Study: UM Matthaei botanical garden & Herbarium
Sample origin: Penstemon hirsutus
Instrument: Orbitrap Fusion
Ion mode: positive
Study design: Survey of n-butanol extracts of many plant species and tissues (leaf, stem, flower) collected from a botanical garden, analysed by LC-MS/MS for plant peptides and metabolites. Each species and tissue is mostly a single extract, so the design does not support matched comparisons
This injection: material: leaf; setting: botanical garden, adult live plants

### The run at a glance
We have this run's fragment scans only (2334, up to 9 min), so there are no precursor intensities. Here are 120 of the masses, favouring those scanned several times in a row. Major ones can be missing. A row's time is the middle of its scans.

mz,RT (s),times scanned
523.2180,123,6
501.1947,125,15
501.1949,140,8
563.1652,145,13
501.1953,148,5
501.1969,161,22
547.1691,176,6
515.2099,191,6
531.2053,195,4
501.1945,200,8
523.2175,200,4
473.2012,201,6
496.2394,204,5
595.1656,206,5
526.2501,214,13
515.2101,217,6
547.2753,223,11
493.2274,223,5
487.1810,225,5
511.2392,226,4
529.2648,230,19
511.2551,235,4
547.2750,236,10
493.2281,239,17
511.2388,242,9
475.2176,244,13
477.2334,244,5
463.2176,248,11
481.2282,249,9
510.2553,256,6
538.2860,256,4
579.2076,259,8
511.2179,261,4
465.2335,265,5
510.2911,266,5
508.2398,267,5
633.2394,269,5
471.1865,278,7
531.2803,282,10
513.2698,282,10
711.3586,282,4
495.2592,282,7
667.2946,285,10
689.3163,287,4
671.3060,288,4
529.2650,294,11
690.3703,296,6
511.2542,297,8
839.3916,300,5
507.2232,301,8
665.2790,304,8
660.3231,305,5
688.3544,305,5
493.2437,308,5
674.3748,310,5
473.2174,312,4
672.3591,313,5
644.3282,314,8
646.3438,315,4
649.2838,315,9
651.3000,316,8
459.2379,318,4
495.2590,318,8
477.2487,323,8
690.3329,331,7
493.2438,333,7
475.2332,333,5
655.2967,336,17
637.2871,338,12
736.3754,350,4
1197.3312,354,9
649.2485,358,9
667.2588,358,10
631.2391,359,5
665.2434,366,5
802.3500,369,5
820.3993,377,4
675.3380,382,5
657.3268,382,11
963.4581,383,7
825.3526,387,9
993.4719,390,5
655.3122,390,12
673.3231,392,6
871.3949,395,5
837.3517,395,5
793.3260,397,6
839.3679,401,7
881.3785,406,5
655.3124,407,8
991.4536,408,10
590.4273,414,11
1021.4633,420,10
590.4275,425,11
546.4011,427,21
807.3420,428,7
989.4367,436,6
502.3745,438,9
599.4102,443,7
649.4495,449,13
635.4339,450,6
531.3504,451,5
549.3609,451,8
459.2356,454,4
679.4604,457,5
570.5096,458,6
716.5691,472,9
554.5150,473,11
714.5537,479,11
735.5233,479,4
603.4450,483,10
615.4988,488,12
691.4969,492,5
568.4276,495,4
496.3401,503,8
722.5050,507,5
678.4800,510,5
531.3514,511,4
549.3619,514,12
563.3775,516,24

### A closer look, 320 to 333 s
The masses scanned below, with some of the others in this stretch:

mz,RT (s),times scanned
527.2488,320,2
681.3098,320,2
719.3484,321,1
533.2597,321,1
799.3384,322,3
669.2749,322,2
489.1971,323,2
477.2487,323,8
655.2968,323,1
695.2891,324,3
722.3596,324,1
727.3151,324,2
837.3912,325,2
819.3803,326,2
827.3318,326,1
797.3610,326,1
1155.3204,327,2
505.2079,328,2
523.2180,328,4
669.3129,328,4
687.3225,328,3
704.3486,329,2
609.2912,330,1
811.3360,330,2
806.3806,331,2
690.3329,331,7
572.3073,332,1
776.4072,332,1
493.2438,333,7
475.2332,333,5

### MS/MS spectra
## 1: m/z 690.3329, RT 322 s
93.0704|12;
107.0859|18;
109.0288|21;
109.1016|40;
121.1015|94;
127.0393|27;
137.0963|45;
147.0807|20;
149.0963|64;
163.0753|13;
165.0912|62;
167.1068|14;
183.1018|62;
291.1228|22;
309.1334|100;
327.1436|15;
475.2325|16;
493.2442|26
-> C32H52NO15+; most likely C32H48O15 as [M+NH4]+. No structure assigned. Class: Organooxygen compounds.
Peak assignments: 493.2442 = C26H37O9+; 327.1436 = C16H23O7+; 309.1334 = C16H21O6+; 291.1228 = C16H19O5+; 183.1018 = C10H15O3+; 137.0963 = C9H13O+; 127.0393 = C6H7O3+; 109.1016 = C8H13+; 109.0288 = C6H5O2+; 107.0859 = C8H11+; 93.0704 = C7H9+

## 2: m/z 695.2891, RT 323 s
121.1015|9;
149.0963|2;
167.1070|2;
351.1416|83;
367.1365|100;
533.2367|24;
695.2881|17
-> C32H48NaO15+; most likely C32H48O15 as [M+Na]+. No structure assigned.
Peak assignments: 695.2881 = C32H48NaO15+ (precursor); 533.2367 = C26H38NaO10+; 367.1365 = C16H24NaO8+; 351.1416 = C16H24NaO7+

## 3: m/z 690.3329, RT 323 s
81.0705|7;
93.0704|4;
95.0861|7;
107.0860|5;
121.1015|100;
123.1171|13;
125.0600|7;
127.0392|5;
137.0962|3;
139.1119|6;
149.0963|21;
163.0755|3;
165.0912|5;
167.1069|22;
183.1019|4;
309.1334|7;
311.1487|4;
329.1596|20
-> C32H52NO15+; most likely C32H48O15 as [M+NH4]+. No structure assigned. Class: Organooxygen compounds.
Peak assignments: 329.1596 = C16H25O7+; 309.1334 = C16H21O6+; 139.1119 = C9H15O+; 127.0392 = C6H7O3+; 125.0600 = C7H9O2+; 123.1171 = C9H15+; 107.0860 = C8H11+; 95.0861 = C7H11+; 93.0704 = C7H9+; 81.0705 = C6H9+

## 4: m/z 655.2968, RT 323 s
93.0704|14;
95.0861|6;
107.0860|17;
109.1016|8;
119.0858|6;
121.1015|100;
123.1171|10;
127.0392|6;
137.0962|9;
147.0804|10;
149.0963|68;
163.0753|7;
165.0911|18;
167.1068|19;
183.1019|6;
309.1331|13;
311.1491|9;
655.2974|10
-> C32H47O14+; most likely C32H46O14 as [M+H]+. No structure assigned.
Peak assignments: 655.2974 = C32H47O14+ (precursor); 311.1491 = C16H23O6+; 309.1331 = C16H21O6+; 183.1019 = C10H15O3+; 137.0962 = C9H13O+; 127.0392 = C6H7O3+; 123.1171 = C9H15+; 119.0858 = C9H11+; 109.1016 = C8H13+; 107.0860 = C8H11+; 95.0861 = C7H11+; 93.0704 = C7H9+

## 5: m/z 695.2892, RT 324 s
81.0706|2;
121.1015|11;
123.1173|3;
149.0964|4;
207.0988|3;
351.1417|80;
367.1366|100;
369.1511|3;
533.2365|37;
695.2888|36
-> C32H48NaO15+; most likely C32H48O15 as [M+Na]+. No structure assigned.
Peak assignments: 695.2888 = C32H48NaO15+ (precursor); 533.2365 = C26H38NaO10+; 367.1366 = C16H24NaO8+; 351.1417 = C16H24NaO7+

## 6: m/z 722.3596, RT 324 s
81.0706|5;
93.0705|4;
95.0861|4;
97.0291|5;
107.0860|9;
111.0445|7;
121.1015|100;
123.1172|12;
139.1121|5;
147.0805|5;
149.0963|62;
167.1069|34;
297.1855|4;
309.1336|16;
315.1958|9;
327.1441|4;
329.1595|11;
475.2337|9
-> C33H56NO16+; most likely C33H52O16 as [M+NH4]+. No structure assigned. This ion alone may not settle the call.
Peak assignments: 329.1595 = C16H25O7+; 315.1958 = C20H27O3+; 309.1336 = C16H21O6+; 297.1855 = C20H25O2+; 139.1121 = C9H15O+; 123.1172 = C9H15+; 111.0445 = C6H7O2+; 107.0860 = C8H11+; 97.0291 = C5H5O2+; 95.0861 = C7H11+; 93.0705 = C7H9+; 81.0706 = C6H9+

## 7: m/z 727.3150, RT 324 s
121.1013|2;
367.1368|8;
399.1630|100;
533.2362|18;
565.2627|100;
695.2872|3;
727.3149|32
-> Elutes with scan 6, and together they fit one molecule, C33H52O16, as [M+NH4]+ there and [M+Na]+ here. So this ion is probably C33H52NaO16+.
Peak assignments: 727.3149 = C33H52NaO16+ (precursor); 565.2627 = C27H42NaO11+; 533.2362 = C26H38NaO10+; 399.1630 = C17H28NaO9+; 367.1368 = C16H24NaO8+

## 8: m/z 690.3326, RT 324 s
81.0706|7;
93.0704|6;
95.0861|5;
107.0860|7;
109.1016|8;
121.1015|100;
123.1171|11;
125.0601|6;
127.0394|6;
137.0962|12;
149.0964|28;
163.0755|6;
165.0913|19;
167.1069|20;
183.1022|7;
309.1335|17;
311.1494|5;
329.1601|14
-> C32H52NO15+; most likely C32H48O15 as [M+NH4]+. No structure assigned. Class: Organooxygen compounds.
Peak assignments: 329.1601 = C16H25O7+; 311.1494 = C16H23O6+; 309.1335 = C16H21O6+; 183.1022 = C10H15O3+; 137.0962 = C9H13O+; 127.0394 = C6H7O3+; 125.0601 = C7H9O2+; 123.1171 = C9H15+; 109.1016 = C8H13+; 107.0860 = C8H11+; 95.0861 = C7H11+; 93.0704 = C7H9+; 81.0706 = C6H9+

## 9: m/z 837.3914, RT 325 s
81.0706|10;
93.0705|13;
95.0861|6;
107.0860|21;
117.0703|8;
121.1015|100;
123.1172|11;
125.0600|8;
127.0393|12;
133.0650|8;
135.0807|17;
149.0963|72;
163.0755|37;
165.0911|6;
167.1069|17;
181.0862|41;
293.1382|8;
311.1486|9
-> Fragments with one fitting formula: 127.0393 C6H7O3+, 125.0600 C7H9O2+, 123.1172 C9H15+, 117.0703 C9H9+, 107.0860 C8H11+, 95.0861 C7H11+, 93.0705 C7H9+, 81.0706 C6H9+.

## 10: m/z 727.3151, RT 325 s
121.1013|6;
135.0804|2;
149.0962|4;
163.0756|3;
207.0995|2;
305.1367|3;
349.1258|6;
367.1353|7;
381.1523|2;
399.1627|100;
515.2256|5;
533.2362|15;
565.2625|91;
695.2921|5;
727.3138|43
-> Comes out with scan 6, and the two masses fit one molecule, C33H52O16, as [M+NH4]+ there and [M+Na]+ here. The ion is then C33H52NaO16+.
Peak assignments: 727.3138 = C33H52NaO16+ (precursor); 695.2921 = C32H48NaO15+ (CH4O lost); 565.2625 = C27H42NaO11+; 533.2362 = C26H38NaO10+; 515.2256 = C26H36NaO9+; 399.1627 = C17H28NaO9+; 367.1353 = C16H24NaO8+; 349.1258 = C16H22NaO7+

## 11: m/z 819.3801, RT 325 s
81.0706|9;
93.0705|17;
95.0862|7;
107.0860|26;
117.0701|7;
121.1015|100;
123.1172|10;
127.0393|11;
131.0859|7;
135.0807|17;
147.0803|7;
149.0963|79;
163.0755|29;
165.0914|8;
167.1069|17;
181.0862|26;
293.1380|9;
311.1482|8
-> Best ion formula, uncertain: C40H60NaO16+. This ion alone may not settle the call.
Peak assignments: 293.1380 = C16H21O5+; 181.0862 = C10H13O3+; 131.0859 = C10H11+; 127.0393 = C6H7O3+; 123.1172 = C9H15+; 117.0701 = C9H9+; 107.0860 = C8H11+; 95.0862 = C7H11+; 93.0705 = C7H9+; 81.0706 = C6H9+

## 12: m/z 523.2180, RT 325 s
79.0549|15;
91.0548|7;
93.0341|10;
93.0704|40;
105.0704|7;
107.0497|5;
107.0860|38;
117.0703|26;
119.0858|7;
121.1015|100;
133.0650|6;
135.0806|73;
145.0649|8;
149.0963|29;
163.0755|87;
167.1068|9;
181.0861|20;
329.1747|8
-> Ion formula C26H35O11+; adduct and structure open. Class: Prenol lipids.
Peak assignments: 329.1747 = C20H25O4+; 181.0861 = C10H13O3+; 145.0649 = C10H9O+; 133.0650 = C9H9O+; 119.0858 = C9H11+; 117.0703 = C9H9+; 107.0860 = C8H11+; 107.0497 = C7H7O+; 105.0704 = C8H9+; 93.0704 = C7H9+; 93.0341 = C6H5O+; 91.0548 = C7H7+; 79.0549 = C6H7+

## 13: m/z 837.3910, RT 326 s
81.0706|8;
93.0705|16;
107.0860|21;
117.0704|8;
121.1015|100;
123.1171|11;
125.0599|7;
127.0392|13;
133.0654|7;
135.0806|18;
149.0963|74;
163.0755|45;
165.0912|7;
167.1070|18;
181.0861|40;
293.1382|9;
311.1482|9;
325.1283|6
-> Fragments with one fitting formula: 127.0392 C6H7O3+, 125.0599 C7H9O2+, 123.1171 C9H15+, 117.0704 C9H9+, 107.0860 C8H11+, 93.0705 C7H9+, 81.0706 C6H9+.

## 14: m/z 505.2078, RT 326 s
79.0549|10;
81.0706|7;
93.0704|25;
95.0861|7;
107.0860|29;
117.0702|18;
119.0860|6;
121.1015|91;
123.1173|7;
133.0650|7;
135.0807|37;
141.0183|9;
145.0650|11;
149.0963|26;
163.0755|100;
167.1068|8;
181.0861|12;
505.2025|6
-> Best ion formula, uncertain: C26H33O10+.
Peak assignments: 505.2025 = C26H33O10+ (precursor); 181.0861 = C10H13O3+; 145.0650 = C10H9O+; 141.0183 = C6H5O4+; 133.0650 = C9H9O+; 123.1173 = C9H15+; 119.0860 = C9H11+; 117.0702 = C9H9+; 107.0860 = C8H11+; 95.0861 = C7H11+; 93.0704 = C7H9+; 81.0706 = C6H9+; 79.0549 = C6H7+

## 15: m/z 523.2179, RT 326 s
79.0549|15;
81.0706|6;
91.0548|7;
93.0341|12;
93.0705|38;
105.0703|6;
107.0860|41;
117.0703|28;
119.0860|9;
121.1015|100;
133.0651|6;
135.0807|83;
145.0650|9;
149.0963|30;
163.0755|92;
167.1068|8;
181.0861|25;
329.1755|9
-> Ion formula C26H35O11+; adduct and structure open. Class: Prenol lipids.
Peak assignments: 329.1755 = C20H25O4+; 181.0861 = C10H13O3+; 145.0650 = C10H9O+; 133.0651 = C9H9O+; 119.0860 = C9H11+; 117.0703 = C9H9+; 107.0860 = C8H11+; 105.0703 = C8H9+; 93.0705 = C7H9+; 93.0341 = C6H5O+; 91.0548 = C7H7+; 81.0706 = C6H9+; 79.0549 = C6H7+

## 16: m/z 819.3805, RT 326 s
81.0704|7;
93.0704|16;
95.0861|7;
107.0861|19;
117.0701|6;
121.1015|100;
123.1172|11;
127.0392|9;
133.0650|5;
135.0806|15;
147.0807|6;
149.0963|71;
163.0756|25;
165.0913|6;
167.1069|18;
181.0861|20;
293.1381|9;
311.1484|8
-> Fragments with one fitting formula: 127.0392 C6H7O3+, 123.1172 C9H15+, 117.0701 C9H9+, 107.0861 C8H11+, 95.0861 C7H11+, 93.0704 C7H9+, 81.0704 C6H9+.

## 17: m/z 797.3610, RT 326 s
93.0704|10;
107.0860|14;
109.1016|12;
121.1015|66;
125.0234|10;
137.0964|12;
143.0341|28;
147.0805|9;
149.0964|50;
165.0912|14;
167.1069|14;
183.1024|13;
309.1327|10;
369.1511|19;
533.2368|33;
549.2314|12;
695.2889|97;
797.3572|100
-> Fragments with one fitting formula: 137.0964 C9H13O+, 125.0234 C6H5O3+, 109.1016 C8H13+, 107.0860 C8H11+, 93.0704 C7H9+.

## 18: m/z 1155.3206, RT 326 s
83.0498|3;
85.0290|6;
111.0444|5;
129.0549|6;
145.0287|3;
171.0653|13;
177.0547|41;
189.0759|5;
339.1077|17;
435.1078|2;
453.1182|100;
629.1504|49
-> Fragments with one fitting formula: 129.0549 C6H9O3+, 85.0290 C4H5O2+.

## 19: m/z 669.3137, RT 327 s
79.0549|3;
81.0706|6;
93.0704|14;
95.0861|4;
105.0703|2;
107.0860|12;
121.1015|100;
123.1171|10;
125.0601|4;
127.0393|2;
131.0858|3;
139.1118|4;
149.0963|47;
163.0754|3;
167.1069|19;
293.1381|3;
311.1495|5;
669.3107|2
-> Comes out with scan 6, and together they fit one molecule, C33H52O16, as [M+NH4]+ there and [M+H-2H2O]+ here. The ion is then C33H49O14+.
Peak assignments: 669.3107 = C33H49O14+ (precursor); 311.1495 = C16H23O6+; 139.1118 = C9H15O+; 125.0601 = C7H9O2+; 123.1171 = C9H15+; 107.0860 = C8H11+; 95.0861 = C7H11+; 93.0704 = C7H9+; 81.0706 = C6H9+

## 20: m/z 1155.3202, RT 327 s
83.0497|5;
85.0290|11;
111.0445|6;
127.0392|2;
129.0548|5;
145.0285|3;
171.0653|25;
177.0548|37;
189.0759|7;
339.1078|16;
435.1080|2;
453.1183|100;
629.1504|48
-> Fragments with one fitting formula: 111.0445 C6H7O2+, 85.0290 C4H5O2+, 83.0497 C5H7O+.

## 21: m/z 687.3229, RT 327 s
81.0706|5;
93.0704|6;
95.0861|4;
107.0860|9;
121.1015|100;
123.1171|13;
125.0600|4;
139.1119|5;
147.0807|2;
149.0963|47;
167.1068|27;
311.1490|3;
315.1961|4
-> Appears at about the same time as scan 6, and the two masses fit one molecule, C33H52O16, as [M+NH4]+ there and [M+H-H2O]+ here. So this ion is probably C33H51O15+.
Peak assignments: 139.1119 = C9H15O+; 123.1171 = C9H15+; 107.0860 = C8H11+; 95.0861 = C7H11+; 93.0704 = C7H9+; 81.0706 = C6H9+

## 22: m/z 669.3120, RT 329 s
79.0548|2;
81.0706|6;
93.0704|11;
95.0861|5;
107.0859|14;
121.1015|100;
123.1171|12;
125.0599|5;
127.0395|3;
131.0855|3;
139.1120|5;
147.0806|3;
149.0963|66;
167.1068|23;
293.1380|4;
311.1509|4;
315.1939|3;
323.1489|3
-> Elutes with scan 6, and together they fit one molecule, C33H52O16, as [M+NH4]+ there and [M+H-2H2O]+ here. The ion is then C33H49O14+.
Peak assignments: 139.1120 = C9H15O+; 125.0599 = C7H9O2+; 123.1171 = C9H15+; 107.0859 = C8H11+; 95.0861 = C7H11+; 93.0704 = C7H9+; 81.0706 = C6H9+

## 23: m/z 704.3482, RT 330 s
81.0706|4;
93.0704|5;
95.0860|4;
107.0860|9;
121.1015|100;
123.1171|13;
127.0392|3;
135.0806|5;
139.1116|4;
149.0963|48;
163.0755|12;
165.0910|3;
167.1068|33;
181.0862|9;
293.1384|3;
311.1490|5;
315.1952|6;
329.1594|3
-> C33H54NO15+; most likely C33H50O15 as [M+NH4]+. No structure assigned.
Peak assignments: 315.1952 = C20H27O3+; 311.1490 = C16H23O6+; 181.0862 = C10H13O3+; 123.1171 = C9H15+; 107.0860 = C8H11+; 93.0704 = C7H9+; 81.0706 = C6H9+

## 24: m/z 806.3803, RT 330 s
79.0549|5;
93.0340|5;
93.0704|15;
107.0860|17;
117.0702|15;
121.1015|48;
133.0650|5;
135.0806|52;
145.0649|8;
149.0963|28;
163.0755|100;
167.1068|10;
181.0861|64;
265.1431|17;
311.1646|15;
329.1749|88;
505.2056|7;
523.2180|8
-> Best ion formula, uncertain: C37H60NO18+.
Peak assignments: 523.2180 = C26H35O11+; 329.1749 = C20H25O4+; 311.1646 = C20H23O3+; 265.1431 = C15H21O4+; 181.0861 = C10H13O3+; 145.0649 = C10H9O+; 133.0650 = C9H9O+; 117.0702 = C9H9+; 107.0860 = C8H11+; 93.0704 = C7H9+; 93.0340 = C6H5O+; 79.0549 = C6H7+

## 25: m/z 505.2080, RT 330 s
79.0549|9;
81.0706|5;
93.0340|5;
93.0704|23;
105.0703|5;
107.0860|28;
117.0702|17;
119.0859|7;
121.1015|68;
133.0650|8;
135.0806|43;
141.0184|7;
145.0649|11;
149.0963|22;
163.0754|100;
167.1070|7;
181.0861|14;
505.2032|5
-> Best ion formula, uncertain: C26H33O10+.
Peak assignments: 505.2032 = C26H33O10+ (precursor); 181.0861 = C10H13O3+; 145.0649 = C10H9O+; 141.0184 = C6H5O4+; 133.0650 = C9H9O+; 119.0859 = C9H11+; 117.0702 = C9H9+; 107.0860 = C8H11+; 105.0703 = C8H9+; 93.0704 = C7H9+; 93.0340 = C6H5O+; 81.0706 = C6H9+; 79.0549 = C6H7+

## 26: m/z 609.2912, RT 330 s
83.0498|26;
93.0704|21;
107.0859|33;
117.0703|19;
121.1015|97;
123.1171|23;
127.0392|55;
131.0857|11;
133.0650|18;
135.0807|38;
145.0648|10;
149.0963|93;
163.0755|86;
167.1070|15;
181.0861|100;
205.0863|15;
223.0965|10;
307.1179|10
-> Ion formula C31H45O12+; adduct and structure open.
Peak assignments: 307.1179 = C16H19O6+; 223.0965 = C12H15O4+; 205.0863 = C12H13O3+; 181.0861 = C10H13O3+; 145.0648 = C10H9O+; 133.0650 = C9H9O+; 131.0857 = C10H11+; 127.0392 = C6H7O3+; 123.1171 = C9H15+; 117.0703 = C9H9+; 107.0859 = C8H11+; 93.0704 = C7H9+; 83.0498 = C5H7O+

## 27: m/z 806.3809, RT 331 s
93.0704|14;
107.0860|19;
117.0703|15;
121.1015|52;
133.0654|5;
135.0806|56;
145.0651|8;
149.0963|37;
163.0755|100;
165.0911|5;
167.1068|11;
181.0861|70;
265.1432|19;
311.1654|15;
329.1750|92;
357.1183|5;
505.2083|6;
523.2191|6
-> Best ion formula, uncertain: C37H60NO18+.
Peak assignments: 523.2191 = C26H35O11+; 357.1183 = C16H21O9+; 329.1750 = C20H25O4+; 311.1654 = C20H23O3+; 265.1432 = C15H21O4+; 181.0861 = C10H13O3+; 145.0651 = C10H9O+; 133.0654 = C9H9O+; 117.0703 = C9H9+; 107.0860 = C8H11+; 93.0704 = C7H9+

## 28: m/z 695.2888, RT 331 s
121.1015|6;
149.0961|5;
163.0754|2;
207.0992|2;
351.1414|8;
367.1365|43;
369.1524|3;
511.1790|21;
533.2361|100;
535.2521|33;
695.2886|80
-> Best ion formula, uncertain: C32H48NaO15+.
Peak assignments: 695.2886 = C32H48NaO15+ (precursor); 533.2361 = C26H38NaO10+; 367.1365 = C16H24NaO8+; 351.1414 = C16H24NaO7+

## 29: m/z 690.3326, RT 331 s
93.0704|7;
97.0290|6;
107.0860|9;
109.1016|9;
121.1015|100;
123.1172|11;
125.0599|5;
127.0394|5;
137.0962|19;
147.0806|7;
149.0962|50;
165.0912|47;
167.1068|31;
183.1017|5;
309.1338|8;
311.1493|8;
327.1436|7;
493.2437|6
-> C32H52NO15+; most likely C32H48O15 as [M+NH4]+. No structure assigned. Class: Organooxygen compounds.
Peak assignments: 493.2437 = C26H37O9+; 327.1436 = C16H23O7+; 311.1493 = C16H23O6+; 309.1338 = C16H21O6+; 183.1017 = C10H15O3+; 137.0962 = C9H13O+; 127.0394 = C6H7O3+; 125.0599 = C7H9O2+; 123.1172 = C9H15+; 109.1016 = C8H13+; 107.0860 = C8H11+; 97.0290 = C5H5O2+; 93.0704 = C7H9+

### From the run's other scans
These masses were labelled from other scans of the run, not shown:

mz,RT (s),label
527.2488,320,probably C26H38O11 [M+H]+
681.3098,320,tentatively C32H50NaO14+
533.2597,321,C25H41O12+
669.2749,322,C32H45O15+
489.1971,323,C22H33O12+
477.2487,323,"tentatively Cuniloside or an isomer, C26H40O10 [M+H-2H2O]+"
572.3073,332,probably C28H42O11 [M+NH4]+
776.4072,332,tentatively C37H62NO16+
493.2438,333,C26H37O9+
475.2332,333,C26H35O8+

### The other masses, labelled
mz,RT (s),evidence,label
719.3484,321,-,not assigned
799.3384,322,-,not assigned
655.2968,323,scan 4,probably C32H46O14 [M+H]+
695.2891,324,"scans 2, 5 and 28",probably C32H48O15 [M+Na]+
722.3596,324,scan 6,probably C33H52O16 [M+NH4]+
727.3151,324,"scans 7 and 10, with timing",probably [M+Na]+ of the molecule that gives 722.3596 (C33H52O16)
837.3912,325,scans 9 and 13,not assigned
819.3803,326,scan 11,tentatively C40H60NaO16+
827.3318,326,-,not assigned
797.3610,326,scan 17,not assigned
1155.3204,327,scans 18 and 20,not assigned
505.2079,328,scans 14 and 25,tentatively C26H33O10+
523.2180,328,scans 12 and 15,C26H35O11+
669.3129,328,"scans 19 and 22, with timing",probably [M+H-H2O]+ of the molecule that gives 704.3486 (C33H50O15)
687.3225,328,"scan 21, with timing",probably [M+H]+ of the molecule that gives 704.3486 (C33H50O15)
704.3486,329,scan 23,probably C33H50O15 [M+NH4]+
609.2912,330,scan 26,C31H45O12+
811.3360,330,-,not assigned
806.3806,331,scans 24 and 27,tentatively C37H60NO18+
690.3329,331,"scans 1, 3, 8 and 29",probably C32H48O15 [M+NH4]+

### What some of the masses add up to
- At 324 s, 2 masses probably come from one molecule, C33H52O16: 722.3596 [M+NH4]+ and 727.3151 [M+Na]+.
- At 329 s, 3 masses probably come from one molecule, C33H50O15: 704.3486 [M+NH4]+, 687.3225 [M+H]+ and 669.3129 [M+H-H2O]+.